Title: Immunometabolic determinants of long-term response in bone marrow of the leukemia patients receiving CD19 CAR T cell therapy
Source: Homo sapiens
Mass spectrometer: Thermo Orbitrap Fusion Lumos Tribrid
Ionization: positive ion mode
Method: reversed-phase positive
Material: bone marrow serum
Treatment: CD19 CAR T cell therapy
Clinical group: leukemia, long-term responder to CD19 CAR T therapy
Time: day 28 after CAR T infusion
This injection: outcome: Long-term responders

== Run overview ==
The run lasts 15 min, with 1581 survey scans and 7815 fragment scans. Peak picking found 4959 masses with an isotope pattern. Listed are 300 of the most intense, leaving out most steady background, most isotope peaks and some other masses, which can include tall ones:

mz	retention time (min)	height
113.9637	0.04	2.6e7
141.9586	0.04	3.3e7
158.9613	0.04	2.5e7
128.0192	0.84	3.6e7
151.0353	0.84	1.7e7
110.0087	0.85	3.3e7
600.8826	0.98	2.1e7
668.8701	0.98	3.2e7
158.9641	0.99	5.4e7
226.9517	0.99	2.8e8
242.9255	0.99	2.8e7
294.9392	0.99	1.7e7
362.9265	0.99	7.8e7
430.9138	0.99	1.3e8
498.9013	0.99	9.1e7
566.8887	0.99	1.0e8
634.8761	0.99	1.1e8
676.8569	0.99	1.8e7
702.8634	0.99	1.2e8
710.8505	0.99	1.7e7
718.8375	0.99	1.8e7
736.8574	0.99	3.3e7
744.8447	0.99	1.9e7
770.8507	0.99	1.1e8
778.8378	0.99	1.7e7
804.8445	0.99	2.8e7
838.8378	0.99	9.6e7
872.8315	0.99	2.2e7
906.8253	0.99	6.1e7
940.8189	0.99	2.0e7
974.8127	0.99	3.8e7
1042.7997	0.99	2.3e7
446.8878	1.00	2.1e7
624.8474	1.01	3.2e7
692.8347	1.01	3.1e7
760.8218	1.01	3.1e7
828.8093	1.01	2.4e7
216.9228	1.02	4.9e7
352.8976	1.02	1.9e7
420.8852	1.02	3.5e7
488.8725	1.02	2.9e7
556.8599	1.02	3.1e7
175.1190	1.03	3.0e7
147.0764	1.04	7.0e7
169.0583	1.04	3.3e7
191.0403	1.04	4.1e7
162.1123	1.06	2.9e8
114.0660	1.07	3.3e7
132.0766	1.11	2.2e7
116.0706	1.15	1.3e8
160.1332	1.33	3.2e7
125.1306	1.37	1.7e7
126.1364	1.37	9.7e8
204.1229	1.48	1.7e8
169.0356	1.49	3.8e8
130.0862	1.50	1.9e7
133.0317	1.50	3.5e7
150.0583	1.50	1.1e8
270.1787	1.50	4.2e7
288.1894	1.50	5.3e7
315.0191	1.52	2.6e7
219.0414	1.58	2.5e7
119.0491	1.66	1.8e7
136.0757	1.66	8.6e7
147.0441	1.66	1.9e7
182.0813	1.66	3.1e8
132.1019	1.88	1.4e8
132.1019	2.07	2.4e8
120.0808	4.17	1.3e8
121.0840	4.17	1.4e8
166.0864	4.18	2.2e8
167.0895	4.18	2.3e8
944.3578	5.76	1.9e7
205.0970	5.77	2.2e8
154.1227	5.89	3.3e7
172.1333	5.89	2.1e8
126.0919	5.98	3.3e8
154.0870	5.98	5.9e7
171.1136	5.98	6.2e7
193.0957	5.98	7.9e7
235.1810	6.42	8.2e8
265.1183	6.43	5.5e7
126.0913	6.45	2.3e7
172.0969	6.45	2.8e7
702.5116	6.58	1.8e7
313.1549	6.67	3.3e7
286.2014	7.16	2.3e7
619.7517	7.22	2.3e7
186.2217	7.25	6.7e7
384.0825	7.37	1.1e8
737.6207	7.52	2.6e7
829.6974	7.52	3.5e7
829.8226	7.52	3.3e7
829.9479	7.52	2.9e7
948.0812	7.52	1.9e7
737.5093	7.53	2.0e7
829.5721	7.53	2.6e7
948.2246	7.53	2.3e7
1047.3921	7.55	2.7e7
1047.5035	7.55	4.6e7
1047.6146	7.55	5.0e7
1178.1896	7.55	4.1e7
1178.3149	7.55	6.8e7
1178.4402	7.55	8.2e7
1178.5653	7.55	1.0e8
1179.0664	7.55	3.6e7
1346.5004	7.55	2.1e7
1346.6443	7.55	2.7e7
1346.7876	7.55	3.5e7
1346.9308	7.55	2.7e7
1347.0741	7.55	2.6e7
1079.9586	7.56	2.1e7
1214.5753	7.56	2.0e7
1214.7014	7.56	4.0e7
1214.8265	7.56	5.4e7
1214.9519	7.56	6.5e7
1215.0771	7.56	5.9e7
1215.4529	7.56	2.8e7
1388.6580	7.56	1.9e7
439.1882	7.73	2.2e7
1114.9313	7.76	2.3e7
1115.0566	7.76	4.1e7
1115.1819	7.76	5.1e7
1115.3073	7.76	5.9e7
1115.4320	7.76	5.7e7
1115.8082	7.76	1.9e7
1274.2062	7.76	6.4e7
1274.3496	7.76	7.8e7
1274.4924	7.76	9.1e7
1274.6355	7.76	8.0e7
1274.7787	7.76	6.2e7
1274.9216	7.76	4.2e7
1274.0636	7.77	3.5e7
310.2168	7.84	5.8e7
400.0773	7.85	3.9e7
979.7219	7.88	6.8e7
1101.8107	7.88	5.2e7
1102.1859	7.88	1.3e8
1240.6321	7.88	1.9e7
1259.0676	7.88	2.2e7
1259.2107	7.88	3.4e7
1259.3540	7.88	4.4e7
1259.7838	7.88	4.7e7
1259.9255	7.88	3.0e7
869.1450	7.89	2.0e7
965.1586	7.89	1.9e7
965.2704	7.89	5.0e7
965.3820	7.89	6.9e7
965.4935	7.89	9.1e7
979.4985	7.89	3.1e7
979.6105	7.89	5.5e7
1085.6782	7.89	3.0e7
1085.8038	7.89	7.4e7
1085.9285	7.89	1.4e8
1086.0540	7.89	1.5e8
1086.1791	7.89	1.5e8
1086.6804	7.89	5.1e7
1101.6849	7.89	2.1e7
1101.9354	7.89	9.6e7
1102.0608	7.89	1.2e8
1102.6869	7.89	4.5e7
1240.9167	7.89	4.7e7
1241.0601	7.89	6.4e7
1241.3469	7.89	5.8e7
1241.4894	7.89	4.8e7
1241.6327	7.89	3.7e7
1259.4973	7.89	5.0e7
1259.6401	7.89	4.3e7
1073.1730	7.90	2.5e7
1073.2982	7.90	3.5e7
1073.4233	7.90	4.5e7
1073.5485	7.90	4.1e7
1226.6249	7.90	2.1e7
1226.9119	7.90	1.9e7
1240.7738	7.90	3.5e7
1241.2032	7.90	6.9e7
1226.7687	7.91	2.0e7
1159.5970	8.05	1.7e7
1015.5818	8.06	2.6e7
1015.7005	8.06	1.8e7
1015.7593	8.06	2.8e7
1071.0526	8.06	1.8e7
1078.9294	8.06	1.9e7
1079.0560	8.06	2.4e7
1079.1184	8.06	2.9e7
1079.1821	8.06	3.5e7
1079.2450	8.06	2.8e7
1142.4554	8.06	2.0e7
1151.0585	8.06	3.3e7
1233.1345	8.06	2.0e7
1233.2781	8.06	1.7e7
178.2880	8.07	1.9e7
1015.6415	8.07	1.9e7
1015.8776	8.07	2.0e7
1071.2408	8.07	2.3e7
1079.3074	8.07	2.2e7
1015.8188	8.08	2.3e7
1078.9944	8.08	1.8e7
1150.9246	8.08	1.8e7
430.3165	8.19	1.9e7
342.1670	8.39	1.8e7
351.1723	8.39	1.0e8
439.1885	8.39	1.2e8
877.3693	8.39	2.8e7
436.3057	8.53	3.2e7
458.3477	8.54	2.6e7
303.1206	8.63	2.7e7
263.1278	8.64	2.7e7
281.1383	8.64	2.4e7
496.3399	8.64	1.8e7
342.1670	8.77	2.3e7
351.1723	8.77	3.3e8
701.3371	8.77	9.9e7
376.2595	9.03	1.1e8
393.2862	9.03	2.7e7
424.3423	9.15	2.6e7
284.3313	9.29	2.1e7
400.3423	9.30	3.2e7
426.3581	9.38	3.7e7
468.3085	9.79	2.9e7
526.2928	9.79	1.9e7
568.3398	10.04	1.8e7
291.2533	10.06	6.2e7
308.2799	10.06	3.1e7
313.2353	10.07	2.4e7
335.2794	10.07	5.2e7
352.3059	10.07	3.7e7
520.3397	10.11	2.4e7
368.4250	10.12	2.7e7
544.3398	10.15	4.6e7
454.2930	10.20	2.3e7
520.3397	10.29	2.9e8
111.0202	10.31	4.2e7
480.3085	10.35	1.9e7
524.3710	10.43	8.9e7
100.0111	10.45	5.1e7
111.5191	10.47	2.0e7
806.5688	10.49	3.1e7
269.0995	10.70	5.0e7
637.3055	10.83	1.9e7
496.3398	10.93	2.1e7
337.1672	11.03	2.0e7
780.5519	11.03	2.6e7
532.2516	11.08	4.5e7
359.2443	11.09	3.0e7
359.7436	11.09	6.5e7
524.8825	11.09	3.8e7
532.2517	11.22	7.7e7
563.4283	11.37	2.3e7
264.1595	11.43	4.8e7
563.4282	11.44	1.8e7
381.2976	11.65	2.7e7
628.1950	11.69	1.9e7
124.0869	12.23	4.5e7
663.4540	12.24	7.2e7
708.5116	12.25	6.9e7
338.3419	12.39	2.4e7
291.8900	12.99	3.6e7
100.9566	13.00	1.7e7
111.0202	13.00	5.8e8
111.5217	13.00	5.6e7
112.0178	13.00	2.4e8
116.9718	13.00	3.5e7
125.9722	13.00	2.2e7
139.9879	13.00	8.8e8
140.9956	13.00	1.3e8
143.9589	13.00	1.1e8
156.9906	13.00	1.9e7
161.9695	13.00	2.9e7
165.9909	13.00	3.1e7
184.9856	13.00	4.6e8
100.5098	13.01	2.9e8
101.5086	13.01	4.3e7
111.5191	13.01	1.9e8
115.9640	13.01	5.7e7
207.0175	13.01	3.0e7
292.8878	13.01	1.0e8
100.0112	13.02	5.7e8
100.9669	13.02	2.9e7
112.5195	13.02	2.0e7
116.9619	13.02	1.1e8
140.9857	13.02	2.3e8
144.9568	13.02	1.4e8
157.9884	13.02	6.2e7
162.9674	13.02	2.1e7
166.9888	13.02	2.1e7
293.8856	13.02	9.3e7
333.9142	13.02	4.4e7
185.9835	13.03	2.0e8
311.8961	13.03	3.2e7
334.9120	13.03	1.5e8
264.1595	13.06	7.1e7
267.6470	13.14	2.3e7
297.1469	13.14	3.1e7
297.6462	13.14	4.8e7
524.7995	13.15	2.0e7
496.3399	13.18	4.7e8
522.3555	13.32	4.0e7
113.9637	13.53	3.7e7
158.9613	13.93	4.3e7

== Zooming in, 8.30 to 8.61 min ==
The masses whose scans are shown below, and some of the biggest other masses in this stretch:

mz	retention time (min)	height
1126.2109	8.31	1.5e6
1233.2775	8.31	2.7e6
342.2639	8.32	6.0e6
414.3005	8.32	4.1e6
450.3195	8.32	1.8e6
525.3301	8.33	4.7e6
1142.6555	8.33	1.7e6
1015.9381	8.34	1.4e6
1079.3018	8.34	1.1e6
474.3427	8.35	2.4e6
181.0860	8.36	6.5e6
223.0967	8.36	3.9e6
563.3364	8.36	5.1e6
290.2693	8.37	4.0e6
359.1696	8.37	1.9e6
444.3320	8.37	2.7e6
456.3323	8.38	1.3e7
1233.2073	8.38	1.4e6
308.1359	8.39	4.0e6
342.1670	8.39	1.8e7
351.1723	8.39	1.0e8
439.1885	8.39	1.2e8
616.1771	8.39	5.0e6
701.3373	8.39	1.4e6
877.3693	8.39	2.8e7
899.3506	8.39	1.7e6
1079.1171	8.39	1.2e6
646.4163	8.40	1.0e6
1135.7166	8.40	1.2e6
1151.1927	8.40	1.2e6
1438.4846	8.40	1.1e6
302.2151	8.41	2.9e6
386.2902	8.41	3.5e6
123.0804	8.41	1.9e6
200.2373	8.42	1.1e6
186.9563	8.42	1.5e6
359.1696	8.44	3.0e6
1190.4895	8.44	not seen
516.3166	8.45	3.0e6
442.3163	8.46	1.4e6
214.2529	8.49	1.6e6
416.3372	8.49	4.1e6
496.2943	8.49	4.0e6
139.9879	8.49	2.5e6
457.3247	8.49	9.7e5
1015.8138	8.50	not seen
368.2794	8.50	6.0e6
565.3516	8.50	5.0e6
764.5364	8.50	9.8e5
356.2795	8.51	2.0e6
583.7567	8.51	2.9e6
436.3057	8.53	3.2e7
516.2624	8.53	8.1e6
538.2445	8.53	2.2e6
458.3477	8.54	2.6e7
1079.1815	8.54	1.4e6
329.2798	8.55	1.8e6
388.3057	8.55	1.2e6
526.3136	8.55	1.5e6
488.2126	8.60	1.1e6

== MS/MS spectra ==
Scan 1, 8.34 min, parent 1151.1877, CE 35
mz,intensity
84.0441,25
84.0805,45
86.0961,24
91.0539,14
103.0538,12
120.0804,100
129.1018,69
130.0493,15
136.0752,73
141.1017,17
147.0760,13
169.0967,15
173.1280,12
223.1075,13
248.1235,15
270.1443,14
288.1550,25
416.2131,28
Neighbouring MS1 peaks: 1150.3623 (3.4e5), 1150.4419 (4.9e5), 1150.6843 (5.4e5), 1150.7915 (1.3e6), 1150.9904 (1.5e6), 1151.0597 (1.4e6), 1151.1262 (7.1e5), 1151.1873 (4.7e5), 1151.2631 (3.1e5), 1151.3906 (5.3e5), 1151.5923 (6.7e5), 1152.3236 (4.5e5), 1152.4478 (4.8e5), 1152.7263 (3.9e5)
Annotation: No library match. Formula: undetermined. Small ions: 173.1280 C8H17N2O2+, 169.0967 C8H13N2O2+, 147.0760 C5H11N2O3+, 141.1017 C7H13N2O+, 136.0752 C8H10NO+, 130.0493 C5H8NO3+, 129.1018 C6H13N2O+, 120.0804 C8H10N+, 103.0538 C8H7+, 91.0539 C7H7+, 86.0961 C5H12N+, 84.0805 C5H10N+, 84.0441 C4H6NO+. Commonly read as 136.0752 (tyrosine immonium), 120.0804 (phenylalanine immonium), 86.0961 (leucine or isoleucine immonium), though other structures fit. The spectrum may be mixed.

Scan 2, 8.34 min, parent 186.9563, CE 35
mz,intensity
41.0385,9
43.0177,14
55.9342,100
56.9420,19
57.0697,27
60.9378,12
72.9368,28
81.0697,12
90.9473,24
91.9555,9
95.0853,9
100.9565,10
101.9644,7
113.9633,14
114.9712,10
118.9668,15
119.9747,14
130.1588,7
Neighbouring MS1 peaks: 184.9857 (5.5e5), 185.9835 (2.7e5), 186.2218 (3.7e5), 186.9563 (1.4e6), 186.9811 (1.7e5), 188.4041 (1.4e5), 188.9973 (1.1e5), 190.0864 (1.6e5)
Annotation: Reads as inorganic or metal-containing ion. (p = 0.80)

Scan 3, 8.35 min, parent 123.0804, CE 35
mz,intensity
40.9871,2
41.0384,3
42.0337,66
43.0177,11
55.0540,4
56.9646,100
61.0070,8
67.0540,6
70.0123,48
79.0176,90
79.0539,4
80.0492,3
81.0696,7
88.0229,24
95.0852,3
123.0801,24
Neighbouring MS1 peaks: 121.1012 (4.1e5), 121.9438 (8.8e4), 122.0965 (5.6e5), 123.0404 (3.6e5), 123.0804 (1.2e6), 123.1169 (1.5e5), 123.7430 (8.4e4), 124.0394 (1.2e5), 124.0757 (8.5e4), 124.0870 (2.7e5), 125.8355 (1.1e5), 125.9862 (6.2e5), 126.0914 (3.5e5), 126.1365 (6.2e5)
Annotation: Likely formula C8H10O ([M+H]+, ion C8H11O+). Much of the strong signal is not assigned to this ion.

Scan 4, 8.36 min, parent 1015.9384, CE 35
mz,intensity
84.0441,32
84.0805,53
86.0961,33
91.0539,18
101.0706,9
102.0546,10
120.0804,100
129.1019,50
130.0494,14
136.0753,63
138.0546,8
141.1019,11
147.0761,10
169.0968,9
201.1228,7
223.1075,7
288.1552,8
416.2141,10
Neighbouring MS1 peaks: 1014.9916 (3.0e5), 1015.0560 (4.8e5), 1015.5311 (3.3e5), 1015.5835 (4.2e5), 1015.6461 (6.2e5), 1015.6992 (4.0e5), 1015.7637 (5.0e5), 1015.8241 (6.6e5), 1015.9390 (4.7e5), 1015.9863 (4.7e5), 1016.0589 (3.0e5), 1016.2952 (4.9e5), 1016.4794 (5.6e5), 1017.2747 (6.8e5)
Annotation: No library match. Formula: undetermined. Small ions: 169.0968 C8H13N2O2+, 147.0761 C5H11N2O3+, 141.1019 C7H13N2O+, 138.0546 C7H8NO2+, 136.0753 C8H10NO+, 130.0494 C5H8NO3+, 129.1019 C6H13N2O+, 120.0804 C8H10N+, 102.0546 C4H8NO2+, 101.0706 C4H9N2O+, 91.0539 C7H7+, 86.0961 C5H12N+, 84.0805 C5H10N+, 84.0441 C4H6NO+. Commonly read as 136.0753 (tyrosine immonium), 120.0804 (phenylalanine immonium), 91.0539 (benzyl or tropylium), though other structures fit. The spectrum may be mixed.

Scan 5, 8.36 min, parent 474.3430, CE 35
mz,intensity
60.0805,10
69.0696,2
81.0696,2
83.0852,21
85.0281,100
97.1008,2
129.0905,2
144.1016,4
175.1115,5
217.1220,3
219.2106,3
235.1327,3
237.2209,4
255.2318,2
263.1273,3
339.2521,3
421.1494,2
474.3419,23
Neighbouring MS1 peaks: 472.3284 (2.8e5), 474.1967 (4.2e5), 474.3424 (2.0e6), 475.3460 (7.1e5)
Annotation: The ion is C25H48NO7+. (p = 0.99). Likely class: Fatty Acyls.
Peaks: 474.3419 = precursor; 175.1115 = C12H15O+; 144.1016 = C7H14NO2+; 85.0281 = C4H5O2+; 83.0852 = C6H11+; 60.0805 = C3H10N+

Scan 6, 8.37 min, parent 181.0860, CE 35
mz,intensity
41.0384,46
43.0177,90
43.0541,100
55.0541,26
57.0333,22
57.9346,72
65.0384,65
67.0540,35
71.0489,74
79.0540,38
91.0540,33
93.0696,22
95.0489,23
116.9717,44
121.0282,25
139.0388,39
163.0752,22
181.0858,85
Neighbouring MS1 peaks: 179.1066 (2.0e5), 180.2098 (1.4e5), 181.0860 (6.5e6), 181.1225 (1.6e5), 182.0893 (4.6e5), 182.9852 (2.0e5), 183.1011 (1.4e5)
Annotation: The ion is C10H13O3+. Possibly formed in the source. (p = 0.98).
Peaks: 181.0858 = precursor; 163.0752 = C10H11O2+ (loss of H2O); 139.0388 = C7H7O3+ (loss of C3H6); 121.0282 = C7H5O2+ (loss of C3H8O); 95.0489 = C6H7O+ (loss of C4H6O2); 93.0696 = C7H9+ (loss of C3H4O3); 91.0540 = C7H7+ (loss of C3H6O3); 79.0540 = C6H7+ (loss of C4H6O3); 71.0489 = C4H7O+ (loss of C6H6O2); 67.0540 = C5H7+ (loss of C5H6O3); 65.0384 = C5H5+ (loss of C5H8O3); 57.0333 = C3H5O+ (loss of C7H8O2); 55.0541 = C4H7+ (loss of C6H6O3); 43.0541 = C3H7+ (loss of C7H6O3); 43.0177 = C2H3O+ (loss of C8H10O2); 41.0384 = C3H5+ (loss of C7H8O3)

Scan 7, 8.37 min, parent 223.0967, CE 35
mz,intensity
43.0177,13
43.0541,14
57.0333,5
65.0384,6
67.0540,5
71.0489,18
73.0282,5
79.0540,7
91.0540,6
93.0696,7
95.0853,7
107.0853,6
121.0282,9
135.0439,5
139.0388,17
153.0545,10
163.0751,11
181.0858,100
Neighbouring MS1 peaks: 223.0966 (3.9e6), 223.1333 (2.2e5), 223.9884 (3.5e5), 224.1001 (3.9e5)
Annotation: The ion is C12H15O4+. (p = 1.00). Likely class: Fatty Acyls.
Peaks: 181.0858 = C10H13O3+ (loss of C2H2O); 163.0751 = C10H11O2+ (loss of C2H4O2); 153.0545 = C8H9O3+ (loss of C4H6O); 139.0388 = C7H7O3+ (loss of C5H8O); 135.0439 = C8H7O2+ (loss of C4H8O2); 121.0282 = C7H5O2+ (loss of C5H10O2); 107.0853 = C8H11+ (loss of C4H4O4); 95.0853 = C7H11+ (loss of C5H4O4); 93.0696 = C7H9+ (loss of C5H6O4); 91.0540 = C7H7+ (loss of C5H8O4); 79.0540 = C6H7+ (loss of C6H8O4); 73.0282 = C3H5O2+ (loss of C9H10O2); 71.0489 = C4H7O+ (loss of C8H8O3); 67.0540 = C5H7+ (loss of C7H8O4); 65.0384 = C5H5+ (loss of C7H10O4); 57.0333 = C3H5O+ (loss of C9H10O3); 43.0541 = C3H7+ (loss of C9H8O4); 43.0177 = C2H3O+ (loss of C10H12O3)

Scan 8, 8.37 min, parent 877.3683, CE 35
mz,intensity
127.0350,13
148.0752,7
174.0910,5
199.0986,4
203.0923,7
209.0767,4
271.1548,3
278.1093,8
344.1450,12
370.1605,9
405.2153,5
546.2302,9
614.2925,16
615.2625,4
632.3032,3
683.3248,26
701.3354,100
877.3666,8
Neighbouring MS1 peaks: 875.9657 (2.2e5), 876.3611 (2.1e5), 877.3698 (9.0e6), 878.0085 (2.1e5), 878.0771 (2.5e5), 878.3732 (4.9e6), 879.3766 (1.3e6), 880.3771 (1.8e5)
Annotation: [M+H]+ of C43H50F2N8O10; a weak lead is CCC(C(C)OC1OC(C(=O)O)C(O)C(O)C1O)n1ncn(-c2ccc(N3CCN(c4ccc(OCC5COC(Cn6cncn6)(c6ccc(F)cc6F)C5)cc4)CC3)cc2)c1=O or something close to it. (p = 0.52).
Peaks: 877.3666 = precursor; 701.3354 = C37H43F2N8O4+ (loss of C6H8O6); 148.0752 = C9H10NO+
Candidates for C43H50F2N8O10 [M+H]+, with the chance of each: 49% CCC(C(C)OC1OC(C(=O)O)C(O)C(O)C1O)n1ncn(-c2ccc(N3CCN(c4ccc(OCC5COC(Cn6cncn6)(c6ccc(F)cc6F)C5)cc4)CC3)cc2)c1=O; 7% CCC(C(C)O)n1ncn(-c2ccc(N3CCN(c4ccc(OCC5COC(Cn6c[n+](C7OC(C(=O)[O-])C(O)C(O)C7O)cn6)(c6ccc(F)cc6F)C5)cc4)CC3)cc2)c1=O; 44% none of these

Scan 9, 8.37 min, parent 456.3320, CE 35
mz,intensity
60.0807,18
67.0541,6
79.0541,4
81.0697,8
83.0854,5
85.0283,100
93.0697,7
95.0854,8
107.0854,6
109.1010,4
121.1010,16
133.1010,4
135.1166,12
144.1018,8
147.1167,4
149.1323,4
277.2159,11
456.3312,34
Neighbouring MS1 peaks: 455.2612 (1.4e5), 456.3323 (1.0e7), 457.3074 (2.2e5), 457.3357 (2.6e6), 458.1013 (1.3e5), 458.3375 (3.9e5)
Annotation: Lipid: CAR 18:2;O2 (C25H45NO6, [M+H]+).
Peaks: 456.3312 = precursor; 277.2159 = C18H29O2+ (loss of C7H17NO4); 144.1018 = C7H14NO2+; 135.1166 = C10H15+; 121.1010 = C9H13+; 107.0854 = C8H11+; 95.0854 = C7H11+; 93.0697 = C7H9+; 85.0283 = C4H5O2+; 83.0854 = C6H11+; 81.0697 = C6H9+; 79.0541 = C6H7+; 67.0541 = C5H7+; 60.0807 = C3H10N+

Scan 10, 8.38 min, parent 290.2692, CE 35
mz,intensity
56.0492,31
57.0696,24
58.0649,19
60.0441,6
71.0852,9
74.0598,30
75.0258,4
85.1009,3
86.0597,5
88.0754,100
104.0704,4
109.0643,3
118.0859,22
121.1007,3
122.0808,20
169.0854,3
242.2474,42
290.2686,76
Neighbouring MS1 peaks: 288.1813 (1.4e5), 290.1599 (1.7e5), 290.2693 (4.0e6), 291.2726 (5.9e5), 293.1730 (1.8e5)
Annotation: [M+H]+ of C16H35NO3; a weak lead is N,N-bis(2-hydroxyethyl)dodecan-1-amine oxide, CCCCCCCCCCCC[N+]([O-])(CCO)CCO or something close to it. (p = 0.51). Likely class: Organonitrogen compounds.
Peaks: 290.2686 = precursor; 242.2474 = C15H32NO+ (loss of CH4O2); 122.0808 = C4H12NO3+ (loss of C12H24); 118.0859 = C5H12NO2+ (loss of C11H24O); 88.0754 = C4H10NO+; 86.0597 = C4H8NO+; 74.0598 = C3H8NO+; 71.0852 = C5H11+; 60.0441 = C2H6NO+; 58.0649 = C3H8N+; 57.0696 = C4H9+; 56.0492 = C3H6N+

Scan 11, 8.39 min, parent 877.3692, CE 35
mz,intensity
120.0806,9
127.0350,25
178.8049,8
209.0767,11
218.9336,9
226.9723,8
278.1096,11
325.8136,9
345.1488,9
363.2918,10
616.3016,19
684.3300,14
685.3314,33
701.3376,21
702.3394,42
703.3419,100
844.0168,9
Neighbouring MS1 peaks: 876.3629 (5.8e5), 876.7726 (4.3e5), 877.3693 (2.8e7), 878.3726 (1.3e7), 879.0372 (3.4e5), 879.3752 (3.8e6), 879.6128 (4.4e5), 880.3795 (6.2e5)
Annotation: [M+H]+ of C43H50F2N8O10; a weak lead is CCC(C(C)OC1OC(C(=O)O)C(O)C(O)C1O)n1ncn(-c2ccc(N3CCN(c4ccc(OCC5COC(Cn6cncn6)(c6ccc(F)cc6F)C5)cc4)CC3)cc2)c1=O or something close to it. A better scan would help confirm this. (p = 0.57)

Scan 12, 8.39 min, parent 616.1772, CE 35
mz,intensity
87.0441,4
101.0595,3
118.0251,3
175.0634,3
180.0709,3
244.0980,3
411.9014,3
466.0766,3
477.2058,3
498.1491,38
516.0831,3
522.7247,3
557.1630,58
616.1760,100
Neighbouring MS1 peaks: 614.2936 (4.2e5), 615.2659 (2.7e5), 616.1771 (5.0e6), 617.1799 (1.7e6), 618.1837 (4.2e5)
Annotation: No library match. Formula: undetermined. Small ions: 101.0595 C5H9O2+, 87.0441 C4H7O2+.

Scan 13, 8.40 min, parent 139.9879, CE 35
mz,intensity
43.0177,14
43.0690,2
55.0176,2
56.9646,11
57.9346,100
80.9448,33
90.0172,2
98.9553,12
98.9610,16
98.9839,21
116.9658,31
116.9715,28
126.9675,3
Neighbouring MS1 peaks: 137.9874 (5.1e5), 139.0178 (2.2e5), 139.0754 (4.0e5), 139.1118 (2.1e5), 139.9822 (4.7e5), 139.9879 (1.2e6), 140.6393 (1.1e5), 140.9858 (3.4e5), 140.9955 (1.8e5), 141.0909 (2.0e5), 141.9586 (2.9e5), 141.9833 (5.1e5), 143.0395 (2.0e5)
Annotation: Reads as inorganic or metal-containing ion. (p = 0.80)

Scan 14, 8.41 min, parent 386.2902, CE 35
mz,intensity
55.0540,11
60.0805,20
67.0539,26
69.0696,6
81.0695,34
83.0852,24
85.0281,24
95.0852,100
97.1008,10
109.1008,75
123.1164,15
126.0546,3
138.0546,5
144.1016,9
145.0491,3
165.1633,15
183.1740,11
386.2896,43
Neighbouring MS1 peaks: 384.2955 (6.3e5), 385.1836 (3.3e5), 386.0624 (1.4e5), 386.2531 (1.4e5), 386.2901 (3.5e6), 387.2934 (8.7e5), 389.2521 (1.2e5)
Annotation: The ion is C21H40NO5+. (p = 1.00). Likely class: Fatty Acyls.
Peaks: 386.2896 = precursor; 183.1740 = C12H23O+; 165.1633 = C12H21+; 144.1016 = C7H14NO2+; 138.0546 = C7H8NO2+; 123.1164 = C9H15+; 109.1008 = C8H13+; 97.1008 = C7H13+; 95.0852 = C7H11+; 85.0281 = C4H5O2+; 83.0852 = C6H11+; 81.0695 = C6H9+; 69.0696 = C5H9+; 67.0539 = C5H7+; 60.0805 = C3H10N+; 55.0540 = C4H7+

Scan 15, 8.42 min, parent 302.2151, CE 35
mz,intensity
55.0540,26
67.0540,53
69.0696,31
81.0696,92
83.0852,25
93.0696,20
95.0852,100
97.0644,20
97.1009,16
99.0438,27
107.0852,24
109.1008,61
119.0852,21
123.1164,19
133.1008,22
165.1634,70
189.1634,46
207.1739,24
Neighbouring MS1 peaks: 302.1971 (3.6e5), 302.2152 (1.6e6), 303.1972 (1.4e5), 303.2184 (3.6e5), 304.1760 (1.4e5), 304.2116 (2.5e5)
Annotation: Ion formula probably C16H32NO2S+. (p = 0.81).
Peaks: 207.1739 = C14H23O+; 189.1634 = C14H21+; 165.1634 = C12H21+ (loss of C4H11NO2S); 133.1008 = C10H13+; 123.1164 = C9H15+ (loss of C7H17NO2S); 119.0852 = C9H11+; 109.1008 = C8H13+ (loss of C8H19NO2S); 107.0852 = C8H11+; 99.0438 = C5H7O2+; 97.1009 = C7H13+; 97.0644 = C6H9O+; 95.0852 = C7H11+; 93.0696 = C7H9+; 83.0852 = C6H11+; 81.0696 = C6H9+; 69.0696 = C5H9+; 67.0540 = C5H7+; 55.0540 = C4H7+

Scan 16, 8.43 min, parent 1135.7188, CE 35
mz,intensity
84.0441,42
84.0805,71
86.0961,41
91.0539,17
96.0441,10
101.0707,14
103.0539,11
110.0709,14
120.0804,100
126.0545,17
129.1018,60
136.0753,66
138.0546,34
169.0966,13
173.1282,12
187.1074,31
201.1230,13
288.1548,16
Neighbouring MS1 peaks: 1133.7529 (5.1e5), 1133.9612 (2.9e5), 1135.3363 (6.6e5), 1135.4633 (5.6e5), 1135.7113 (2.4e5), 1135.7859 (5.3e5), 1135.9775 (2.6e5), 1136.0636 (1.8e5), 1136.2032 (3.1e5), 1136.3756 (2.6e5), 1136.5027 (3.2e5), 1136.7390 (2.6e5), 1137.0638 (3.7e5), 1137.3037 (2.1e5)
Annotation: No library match. Formula: undetermined. Small ions: 173.1282 C8H17N2O2+, 169.0966 C8H13N2O2+, 138.0546 C7H8NO2+, 136.0753 C8H10NO+, 129.1018 C6H13N2O+, 126.0545 C6H8NO2+, 120.0804 C8H10N+, 110.0709 C5H8N3+, 103.0539 C8H7+, 101.0707 C4H9N2O+, 96.0441 C5H6NO+, 91.0539 C7H7+, 86.0961 C5H12N+, 84.0805 C5H10N+, 84.0441 C4H6NO+. Commonly read as 136.0753 (tyrosine immonium), 120.0804 (phenylalanine immonium), 91.0539 (benzyl or tropylium), though other structures fit. The spectrum may be mixed.

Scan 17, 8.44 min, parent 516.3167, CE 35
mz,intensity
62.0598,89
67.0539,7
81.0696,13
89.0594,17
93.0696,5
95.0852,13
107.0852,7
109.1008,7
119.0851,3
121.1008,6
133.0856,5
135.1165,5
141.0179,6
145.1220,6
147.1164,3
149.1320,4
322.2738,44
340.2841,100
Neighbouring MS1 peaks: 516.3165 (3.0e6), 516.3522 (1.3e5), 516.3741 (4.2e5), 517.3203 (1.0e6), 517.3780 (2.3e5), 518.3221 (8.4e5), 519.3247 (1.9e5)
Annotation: The ion is C26H46NO9+. (p = 0.97).
Peaks: 340.2841 = C20H38NO3+ (loss of C6H8O6); 322.2738 = C20H36NO2+ (loss of C6H10O7); 145.1220 = C8H17O2+; 141.0179 = C6H5O4+; 135.1165 = C10H15+; 133.0856 = C6H13O3+; 121.1008 = C9H13+; 109.1008 = C8H13+; 107.0852 = C8H11+; 95.0852 = C7H11+; 93.0696 = C7H9+; 89.0594 = C4H9O2+; 81.0696 = C6H9+; 67.0539 = C5H7+; 62.0598 = C2H8NO+

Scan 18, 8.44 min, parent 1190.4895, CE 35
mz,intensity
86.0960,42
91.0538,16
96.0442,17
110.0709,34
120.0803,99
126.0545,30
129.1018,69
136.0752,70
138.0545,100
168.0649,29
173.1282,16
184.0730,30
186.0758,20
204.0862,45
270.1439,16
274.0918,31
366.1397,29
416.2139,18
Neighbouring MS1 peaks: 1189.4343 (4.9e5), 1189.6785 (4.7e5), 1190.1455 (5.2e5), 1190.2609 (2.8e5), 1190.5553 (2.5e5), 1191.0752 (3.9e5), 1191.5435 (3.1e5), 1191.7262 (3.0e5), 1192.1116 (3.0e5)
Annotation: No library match. Formula: undetermined. Small ions: 173.1282 C8H17N2O2+, 168.0649 C8H10NO3+, 138.0545 C7H8NO2+, 136.0752 C8H10NO+, 129.1018 C6H13N2O+, 126.0545 C6H8NO2+, 120.0803 C8H10N+, 110.0709 C5H8N3+, 96.0442 C5H6NO+, 91.0538 C7H7+, 86.0960 C5H12N+. Commonly read as 136.0752 (tyrosine immonium), 120.0803 (phenylalanine immonium), 110.0709 (histidine immonium), though other structures fit.

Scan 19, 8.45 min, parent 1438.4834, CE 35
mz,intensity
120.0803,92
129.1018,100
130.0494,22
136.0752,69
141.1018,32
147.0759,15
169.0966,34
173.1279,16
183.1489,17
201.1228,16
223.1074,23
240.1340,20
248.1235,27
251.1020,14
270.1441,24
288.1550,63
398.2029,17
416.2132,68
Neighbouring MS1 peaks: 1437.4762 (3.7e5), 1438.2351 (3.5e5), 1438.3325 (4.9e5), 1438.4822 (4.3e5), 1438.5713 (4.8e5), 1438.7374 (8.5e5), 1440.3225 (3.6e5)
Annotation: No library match. Formula: undetermined. Small ions: 173.1279 C8H17N2O2+, 169.0966 C8H13N2O2+, 147.0759 C5H11N2O3+, 141.1018 C7H13N2O+, 136.0752 C8H10NO+, 130.0494 C5H8NO3+, 129.1018 C6H13N2O+, 120.0803 C8H10N+. Commonly read as 136.0752 (tyrosine immonium), 120.0803 (phenylalanine immonium), though other structures fit. The spectrum may be mixed.

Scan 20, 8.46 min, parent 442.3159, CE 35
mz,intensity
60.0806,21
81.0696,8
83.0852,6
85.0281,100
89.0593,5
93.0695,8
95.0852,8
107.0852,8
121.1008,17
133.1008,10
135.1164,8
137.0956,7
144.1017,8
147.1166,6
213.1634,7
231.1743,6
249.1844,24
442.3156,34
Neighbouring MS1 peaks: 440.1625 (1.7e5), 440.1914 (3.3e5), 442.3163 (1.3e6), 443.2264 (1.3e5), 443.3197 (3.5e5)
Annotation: Level 3: CAR 17:2;O2 | C24H43NO6 | [M+H]+.
Peaks: 442.3156 = precursor; 249.1844 = C16H25O2+ (loss of C8H19NO4); 231.1743 = C16H23O+; 213.1634 = C16H21+; 147.1166 = C11H15+; 144.1017 = C7H14NO2+; 137.0956 = C9H13O+; 135.1164 = C10H15+; 133.1008 = C10H13+; 121.1008 = C9H13+; 107.0852 = C8H11+; 95.0852 = C7H11+; 93.0695 = C7H9+; 85.0281 = C4H5O2+; 83.0852 = C6H11+; 81.0696 = C6H9+; 60.0806 = C3H10N+

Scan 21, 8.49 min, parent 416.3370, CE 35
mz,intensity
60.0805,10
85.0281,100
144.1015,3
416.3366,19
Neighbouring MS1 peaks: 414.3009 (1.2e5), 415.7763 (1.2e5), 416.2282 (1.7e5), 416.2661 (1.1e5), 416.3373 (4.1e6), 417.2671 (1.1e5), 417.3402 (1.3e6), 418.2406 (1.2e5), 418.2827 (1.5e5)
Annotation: [M+H]+ of CAR 16:0;O, C23H45NO5 (rule-based lipid annotation).
Peaks: 416.3366 = precursor; 85.0281 = C4H5O2+; 60.0805 = C3H10N+

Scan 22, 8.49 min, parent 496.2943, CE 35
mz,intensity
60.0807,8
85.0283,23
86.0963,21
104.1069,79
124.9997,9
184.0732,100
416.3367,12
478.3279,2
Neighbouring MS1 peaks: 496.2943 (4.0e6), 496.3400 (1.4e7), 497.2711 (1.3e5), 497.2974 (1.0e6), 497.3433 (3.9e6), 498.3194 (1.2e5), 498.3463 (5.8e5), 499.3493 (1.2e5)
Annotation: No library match. Candidate ion formulas, none certain: C23H48NO6P2+ 0.27. Small ions: 104.1069 C5H14NO+, 86.0963 C5H12N+, 85.0283 C4H5O2+, 60.0807 C3H10N+. Commonly read as 104.1069 (choline), 85.0283 (the acylcarnitine marker), though other structures fit. The spectrum may be mixed.

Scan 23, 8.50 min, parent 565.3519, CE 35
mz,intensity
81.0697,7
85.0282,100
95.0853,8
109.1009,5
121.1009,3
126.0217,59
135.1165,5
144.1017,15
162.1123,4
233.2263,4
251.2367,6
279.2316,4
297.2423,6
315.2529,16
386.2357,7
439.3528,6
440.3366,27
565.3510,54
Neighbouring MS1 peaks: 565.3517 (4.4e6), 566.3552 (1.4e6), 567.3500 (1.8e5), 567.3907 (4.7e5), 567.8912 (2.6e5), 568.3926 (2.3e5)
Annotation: Likely formula C27H52N2O8S ([M+H]+, ion C27H53N2O8S+). (p = 0.92). Likely class: Fatty Acyls.
Peaks: 565.3510 = precursor; 440.3366 = C25H46NO5+ (loss of C2H7NO3S); 439.3528 = C25H47N2O4+ (loss of C2H6O4S); 386.2357 = C20H36NO4S+ (loss of C7H17NO4); 315.2529 = C18H35O4+; 297.2423 = C18H33O3+; 279.2316 = C18H31O2+; 251.2367 = C17H31O+; 233.2263 = C17H29+; 162.1123 = C7H16NO3+; 144.1017 = C7H14NO2+; 135.1165 = C10H15+; 126.0217 = C2H8NO3S+; 109.1009 = C8H13+; 95.0853 = C7H11+; 85.0282 = C4H5O2+; 81.0697 = C6H9+
Candidates for C27H52N2O8S [M+H]+, with the chance of each: 22% C[N+](C)(C)CC(CC(=O)[O-])OC(=O)CCCCCCCCCCCCCCCCC(=O)NCCS(=O)(=O)O (in silico); 78% none of these

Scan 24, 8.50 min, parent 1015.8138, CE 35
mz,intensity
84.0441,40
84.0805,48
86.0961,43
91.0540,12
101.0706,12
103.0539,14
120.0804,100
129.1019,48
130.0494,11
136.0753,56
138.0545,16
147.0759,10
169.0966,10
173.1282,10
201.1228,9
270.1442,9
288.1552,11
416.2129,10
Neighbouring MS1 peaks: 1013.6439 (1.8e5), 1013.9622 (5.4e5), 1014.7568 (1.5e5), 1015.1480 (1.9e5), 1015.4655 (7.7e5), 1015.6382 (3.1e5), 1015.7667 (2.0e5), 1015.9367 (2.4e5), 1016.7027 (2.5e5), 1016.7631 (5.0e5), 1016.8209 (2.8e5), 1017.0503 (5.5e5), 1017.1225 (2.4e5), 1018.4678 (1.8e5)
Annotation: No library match. Formula: undetermined. Small ions: 173.1282 C8H17N2O2+, 169.0966 C8H13N2O2+, 147.0759 C5H11N2O3+, 138.0545 C7H8NO2+, 136.0753 C8H10NO+, 130.0494 C5H8NO3+, 129.1019 C6H13N2O+, 120.0804 C8H10N+, 103.0539 C8H7+, 101.0706 C4H9N2O+, 91.0540 C7H7+, 86.0961 C5H12N+, 84.0805 C5H10N+, 84.0441 C4H6NO+. Commonly read as 136.0753 (tyrosine immonium), 120.0804 (phenylalanine immonium), 86.0961 (leucine or isoleucine immonium), though other structures fit.

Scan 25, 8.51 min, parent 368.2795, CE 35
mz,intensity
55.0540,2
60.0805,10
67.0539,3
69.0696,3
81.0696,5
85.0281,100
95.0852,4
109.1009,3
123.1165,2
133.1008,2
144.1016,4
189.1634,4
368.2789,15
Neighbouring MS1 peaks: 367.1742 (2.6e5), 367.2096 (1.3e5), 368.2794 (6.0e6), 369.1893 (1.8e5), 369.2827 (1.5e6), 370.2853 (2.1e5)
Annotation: The ion is C21H38NO4+. (p = 1.00). Likely class: Fatty Acyls.
Peaks: 368.2789 = precursor; 85.0281 = C4H5O2+; 81.0696 = C6H9+; 60.0805 = C3H10N+

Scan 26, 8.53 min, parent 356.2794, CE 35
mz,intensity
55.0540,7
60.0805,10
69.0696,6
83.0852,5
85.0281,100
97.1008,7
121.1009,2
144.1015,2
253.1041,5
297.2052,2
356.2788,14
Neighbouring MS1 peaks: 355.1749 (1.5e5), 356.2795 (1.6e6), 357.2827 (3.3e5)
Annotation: CAR 13:1, C20H37NO4, [M+H]+; acylcarnitine by its class-specific fragments. The chain is known only by its carbons and double bonds.
Peaks: 356.2788 = precursor; 97.1008 = C7H13+; 85.0281 = C4H5O2+; 83.0852 = C6H11+; 69.0696 = C5H9+; 60.0805 = C3H10N+; 55.0540 = C4H7+

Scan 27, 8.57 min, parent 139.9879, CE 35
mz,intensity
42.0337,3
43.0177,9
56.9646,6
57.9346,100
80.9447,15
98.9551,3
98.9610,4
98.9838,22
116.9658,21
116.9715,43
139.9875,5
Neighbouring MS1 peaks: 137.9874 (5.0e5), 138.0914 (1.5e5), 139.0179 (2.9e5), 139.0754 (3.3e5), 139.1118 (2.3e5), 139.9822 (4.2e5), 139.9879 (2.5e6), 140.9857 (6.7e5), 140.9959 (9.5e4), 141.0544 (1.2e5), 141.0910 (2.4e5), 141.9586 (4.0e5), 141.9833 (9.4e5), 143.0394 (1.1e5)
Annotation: Reads as inorganic or metal-containing ion. (p = 0.80)

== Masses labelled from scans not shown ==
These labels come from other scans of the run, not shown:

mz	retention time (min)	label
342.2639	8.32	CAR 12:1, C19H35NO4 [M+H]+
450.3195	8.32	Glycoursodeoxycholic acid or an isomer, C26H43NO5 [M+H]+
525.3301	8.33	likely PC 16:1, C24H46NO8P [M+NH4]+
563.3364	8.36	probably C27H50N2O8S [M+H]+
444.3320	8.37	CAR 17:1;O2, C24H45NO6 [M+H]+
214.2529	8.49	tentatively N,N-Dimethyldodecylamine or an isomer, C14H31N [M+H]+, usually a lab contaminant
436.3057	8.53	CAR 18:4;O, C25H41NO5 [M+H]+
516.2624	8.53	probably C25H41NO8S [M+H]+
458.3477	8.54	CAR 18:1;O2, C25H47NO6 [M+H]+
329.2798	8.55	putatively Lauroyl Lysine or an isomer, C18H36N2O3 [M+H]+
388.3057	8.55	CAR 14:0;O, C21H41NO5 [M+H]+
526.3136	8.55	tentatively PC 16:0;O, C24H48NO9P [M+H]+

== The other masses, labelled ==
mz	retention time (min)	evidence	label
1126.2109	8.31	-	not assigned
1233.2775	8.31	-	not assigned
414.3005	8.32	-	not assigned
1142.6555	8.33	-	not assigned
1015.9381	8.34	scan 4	not assigned
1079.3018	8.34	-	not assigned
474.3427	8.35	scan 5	C25H48NO7+
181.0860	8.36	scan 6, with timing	C10H13O3+, probably an in-source fragment of the molecule that gives 223.0967 (C12H15O4+)
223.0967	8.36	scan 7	C12H15O4+
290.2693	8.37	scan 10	tentatively N,N-bis(2-hydroxyethyl)dodecan-1-amine oxide or an isomer, C16H35NO3 [M+H]+, usually a lab contaminant
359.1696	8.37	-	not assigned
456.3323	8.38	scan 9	CAR 18:2;O2, C25H45NO6 [M+H]+
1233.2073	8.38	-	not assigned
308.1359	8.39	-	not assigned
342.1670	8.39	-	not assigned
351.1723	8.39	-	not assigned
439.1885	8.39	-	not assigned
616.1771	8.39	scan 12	not assigned
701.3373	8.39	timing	probably an in-source fragment of the molecule that gives 877.3693 (C43H50F2N8O10)
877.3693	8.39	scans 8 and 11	tentatively CCC(C(C)OC1OC(C(=O)O)C(O)C(O)C1O)n1ncn(-c2ccc(N3CCN(c4ccc(OCC5COC(Cn6cncn6)(c6ccc(F)cc6F)C5)cc4)CC3)cc2)c1=O or an isomer, C43H50F2N8O10 [M+H]+
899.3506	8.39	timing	probably [M+Na]+ of the molecule that gives 877.3693 (C43H50F2N8O10)
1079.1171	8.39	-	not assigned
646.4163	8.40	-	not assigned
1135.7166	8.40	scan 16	not assigned
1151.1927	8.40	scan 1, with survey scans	probably an isotope peak of 1150.8540
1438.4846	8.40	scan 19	not assigned
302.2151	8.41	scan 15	tentatively C16H32NO2S+
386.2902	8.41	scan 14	C21H40NO5+
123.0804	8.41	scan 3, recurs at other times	probably C8H10O [M+H]+ (the spectrum may be mixed) (perhaps background, or a peak's tail)
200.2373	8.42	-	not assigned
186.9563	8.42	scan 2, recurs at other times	probably an inorganic or metal-containing ion (perhaps background, or a peak's tail)
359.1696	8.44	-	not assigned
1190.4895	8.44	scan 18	not assigned
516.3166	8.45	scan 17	C26H46NO9+
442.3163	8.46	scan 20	CAR 17:2;O2, C24H43NO6 [M+H]+
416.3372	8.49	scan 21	CAR 16:0;O, C23H45NO5 [M+H]+
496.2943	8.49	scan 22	not assigned
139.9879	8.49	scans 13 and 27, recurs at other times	probably an inorganic or metal-containing ion (perhaps background, or a peak's tail)
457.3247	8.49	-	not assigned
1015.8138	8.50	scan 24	not assigned
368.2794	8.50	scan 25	C21H38NO4+
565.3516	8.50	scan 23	probably C27H52N2O8S [M+H]+
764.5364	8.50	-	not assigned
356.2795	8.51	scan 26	CAR 13:1, C20H37NO4 [M+H]+
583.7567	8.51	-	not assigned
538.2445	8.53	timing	probably [M+Na]+ of the molecule that gives 516.2624 (C25H41NO8S)
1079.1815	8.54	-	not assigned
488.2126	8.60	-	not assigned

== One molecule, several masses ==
- At 8.39 min, 3 masses probably come from one molecule, tentatively CCC(C(C)OC1OC(C(=O)O)C(O)C(O)C1O)n1ncn(-c2ccc(N3CCN(c4ccc(OCC5COC(Cn6cncn6)(c6ccc(F)cc6F)C5)cc4)CC3)cc2)c1=O or an isomer (C43H50F2N8O10): 877.3693 [M+H]+, 899.3506 [M+Na]+ and 701.3373 fragment.
- At 8.53 min, 2 masses probably come from one molecule, C25H41NO8S: 516.2624 [M+H]+ and 538.2445 [M+Na]+.